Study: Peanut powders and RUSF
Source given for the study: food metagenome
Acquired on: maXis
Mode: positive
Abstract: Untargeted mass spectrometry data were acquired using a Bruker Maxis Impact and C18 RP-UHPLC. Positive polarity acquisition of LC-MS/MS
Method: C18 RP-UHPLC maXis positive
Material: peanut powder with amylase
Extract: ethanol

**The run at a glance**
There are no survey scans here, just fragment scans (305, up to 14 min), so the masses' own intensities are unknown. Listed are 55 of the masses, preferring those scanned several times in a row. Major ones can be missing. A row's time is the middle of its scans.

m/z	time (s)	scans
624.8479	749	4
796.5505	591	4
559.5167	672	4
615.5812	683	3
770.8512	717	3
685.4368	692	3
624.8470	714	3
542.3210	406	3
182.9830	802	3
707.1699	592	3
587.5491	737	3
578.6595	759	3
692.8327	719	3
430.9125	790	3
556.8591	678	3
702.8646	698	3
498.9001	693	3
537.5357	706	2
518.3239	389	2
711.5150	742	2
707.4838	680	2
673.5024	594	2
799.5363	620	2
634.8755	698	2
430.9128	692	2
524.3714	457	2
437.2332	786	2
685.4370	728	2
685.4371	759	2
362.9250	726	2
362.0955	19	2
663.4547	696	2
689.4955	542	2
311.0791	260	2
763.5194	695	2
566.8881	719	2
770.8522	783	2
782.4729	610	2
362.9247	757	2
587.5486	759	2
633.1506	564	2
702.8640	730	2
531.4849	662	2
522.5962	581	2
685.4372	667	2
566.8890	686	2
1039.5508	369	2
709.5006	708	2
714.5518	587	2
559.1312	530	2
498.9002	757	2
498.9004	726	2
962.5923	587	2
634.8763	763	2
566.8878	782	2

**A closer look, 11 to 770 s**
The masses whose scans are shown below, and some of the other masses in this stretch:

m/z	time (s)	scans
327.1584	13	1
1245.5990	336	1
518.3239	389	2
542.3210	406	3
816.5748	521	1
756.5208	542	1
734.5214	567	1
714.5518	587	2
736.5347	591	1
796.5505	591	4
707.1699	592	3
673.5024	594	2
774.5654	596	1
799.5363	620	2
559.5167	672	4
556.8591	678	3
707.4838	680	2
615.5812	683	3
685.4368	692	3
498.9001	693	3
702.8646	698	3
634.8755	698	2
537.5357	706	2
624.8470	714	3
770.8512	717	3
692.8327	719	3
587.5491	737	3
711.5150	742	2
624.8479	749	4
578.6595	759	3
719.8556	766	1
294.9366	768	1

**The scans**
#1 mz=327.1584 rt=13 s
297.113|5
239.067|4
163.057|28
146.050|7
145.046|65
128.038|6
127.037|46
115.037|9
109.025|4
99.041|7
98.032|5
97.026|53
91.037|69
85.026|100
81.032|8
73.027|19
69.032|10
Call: No confident match or formula.

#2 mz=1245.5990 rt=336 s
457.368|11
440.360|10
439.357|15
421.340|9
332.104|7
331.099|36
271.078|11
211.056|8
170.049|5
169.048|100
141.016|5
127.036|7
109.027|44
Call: Tentatively Soyasaponin Ah, CC(=O)OCC1OC(OC2C(O)COC(OC3C(O)C(C)(C)CC4C5=CCC6C7(C)CCC(OC8OC(C(=O)O)C(O)C(O)C8OC8OCC(O)C(O)C8O)C(C)(CO)C7CCC6(C)C5(C)CCC43C)C2O)C(OC(C)=O)C(OC(C)=O)C1OC(C)=O or a related isomer (C60H92O27, [M+H]+). Confidence 0.69.
Peaks:
457.368 C30H49O3+
439.357 C30H47O2+
421.340 C30H45O+
331.099 C14H19O9+
271.078 C12H15O7+
169.048 C8H9O4+
141.016 C6H5O4+
109.027 C6H5O2+

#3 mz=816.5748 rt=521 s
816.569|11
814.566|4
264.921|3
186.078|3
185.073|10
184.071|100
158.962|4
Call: Ion formula probably C44H83NO10P+. Confidence 0.81. Class: Glycerophospholipids.
Peaks:
184.071 C5H15NO4P+

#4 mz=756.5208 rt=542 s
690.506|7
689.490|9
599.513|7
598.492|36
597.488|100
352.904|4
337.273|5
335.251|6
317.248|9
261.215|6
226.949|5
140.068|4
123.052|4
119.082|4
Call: Ion formula probably C41H75NO9P+. Confidence 0.52.
Peaks:
690.506 C37H73NO8P+
599.513 C36H72O4P+
337.273 C21H37O3+
317.248 C21H33O2+

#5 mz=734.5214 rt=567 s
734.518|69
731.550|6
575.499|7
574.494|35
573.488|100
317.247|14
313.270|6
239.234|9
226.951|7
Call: Ranked ion formulas (unconfirmed): C42H72NO9+ 0.27.

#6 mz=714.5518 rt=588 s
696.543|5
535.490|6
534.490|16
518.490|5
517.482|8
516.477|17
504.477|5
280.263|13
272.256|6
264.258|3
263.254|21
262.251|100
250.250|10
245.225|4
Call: A weak lead: HexCer 34:2;O3, C40H75NO9, [M+H]+. Confidence 0.53.
Peaks:
696.543 C40H74NO8+
535.490 C38H63O+
534.490 C34H64NO3+
518.490 C34H64NO2+
516.477 C34H62NO2+
504.477 C33H62NO2+
280.263 C18H34NO+
272.256 C16H34NO2+
262.251 C18H32N+
250.250 C17H32N+

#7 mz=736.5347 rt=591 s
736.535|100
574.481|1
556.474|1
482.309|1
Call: Comes out with scan 6, and the two masses fit one molecule, C40H75NO9, as [M+H]+ there and [M+Na]+ here. So this ion is probably C40H75NNaO9+.

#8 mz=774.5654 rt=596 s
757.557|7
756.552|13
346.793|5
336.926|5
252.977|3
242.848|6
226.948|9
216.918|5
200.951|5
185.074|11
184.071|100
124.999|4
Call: C42H81NO9P+; most likely C42H80NO9P as [M+H]+. No structure assigned. Confidence 0.86.
Peaks:
756.552 C42H79NO8P+
184.071 C5H15NO4P+

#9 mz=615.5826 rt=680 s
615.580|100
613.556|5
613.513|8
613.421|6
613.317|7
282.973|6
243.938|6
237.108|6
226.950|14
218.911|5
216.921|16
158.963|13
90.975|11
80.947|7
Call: Likely inorganic or metal-containing ion. Confidence 0.80.

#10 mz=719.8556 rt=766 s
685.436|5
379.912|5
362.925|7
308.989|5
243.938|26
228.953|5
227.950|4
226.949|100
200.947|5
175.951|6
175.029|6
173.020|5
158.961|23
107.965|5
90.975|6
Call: Probably not a sample metabolite as such: salt cluster ion, C9H9NO21Na11+. Confidence 0.83.

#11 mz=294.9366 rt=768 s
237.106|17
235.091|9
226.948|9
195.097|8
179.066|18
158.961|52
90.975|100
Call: Likely salt cluster ion. Confidence 0.92.

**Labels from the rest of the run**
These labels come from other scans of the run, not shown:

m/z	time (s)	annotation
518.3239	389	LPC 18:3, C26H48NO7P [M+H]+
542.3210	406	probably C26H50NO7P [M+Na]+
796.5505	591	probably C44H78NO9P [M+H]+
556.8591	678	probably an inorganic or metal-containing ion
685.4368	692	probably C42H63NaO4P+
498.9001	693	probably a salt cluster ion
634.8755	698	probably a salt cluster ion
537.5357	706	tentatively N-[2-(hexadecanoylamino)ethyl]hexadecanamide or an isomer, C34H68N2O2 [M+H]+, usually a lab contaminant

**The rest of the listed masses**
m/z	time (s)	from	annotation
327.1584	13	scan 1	unassigned
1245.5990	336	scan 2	tentatively Soyasaponin Ah or an isomer, C60H92O27 [M+H]+
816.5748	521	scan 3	tentatively C44H83NO10P+
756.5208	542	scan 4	tentatively C41H75NO9P+
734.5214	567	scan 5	unassigned
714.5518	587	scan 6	tentatively HexCer 34:2;O3, C40H75NO9 [M+H]+
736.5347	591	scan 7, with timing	probably [M+Na]+ of the molecule that gives 714.5518 (tentatively HexCer 34:2;O3)
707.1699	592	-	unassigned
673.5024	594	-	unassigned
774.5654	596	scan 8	probably C42H80NO9P [M+H]+
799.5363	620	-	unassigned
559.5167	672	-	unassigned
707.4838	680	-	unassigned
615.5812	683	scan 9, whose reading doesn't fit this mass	unassigned
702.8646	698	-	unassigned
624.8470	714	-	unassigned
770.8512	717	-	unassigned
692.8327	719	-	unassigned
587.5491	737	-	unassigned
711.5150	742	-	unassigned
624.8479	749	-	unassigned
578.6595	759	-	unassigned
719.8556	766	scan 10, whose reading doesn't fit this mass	unassigned
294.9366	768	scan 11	probably a salt cluster ion

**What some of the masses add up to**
- At 587 s, 2 masses probably come from one molecule, tentatively HexCer 34:2;O3 (C40H75NO9): 714.5518 [M+H]+ and 736.5347 [M+Na]+.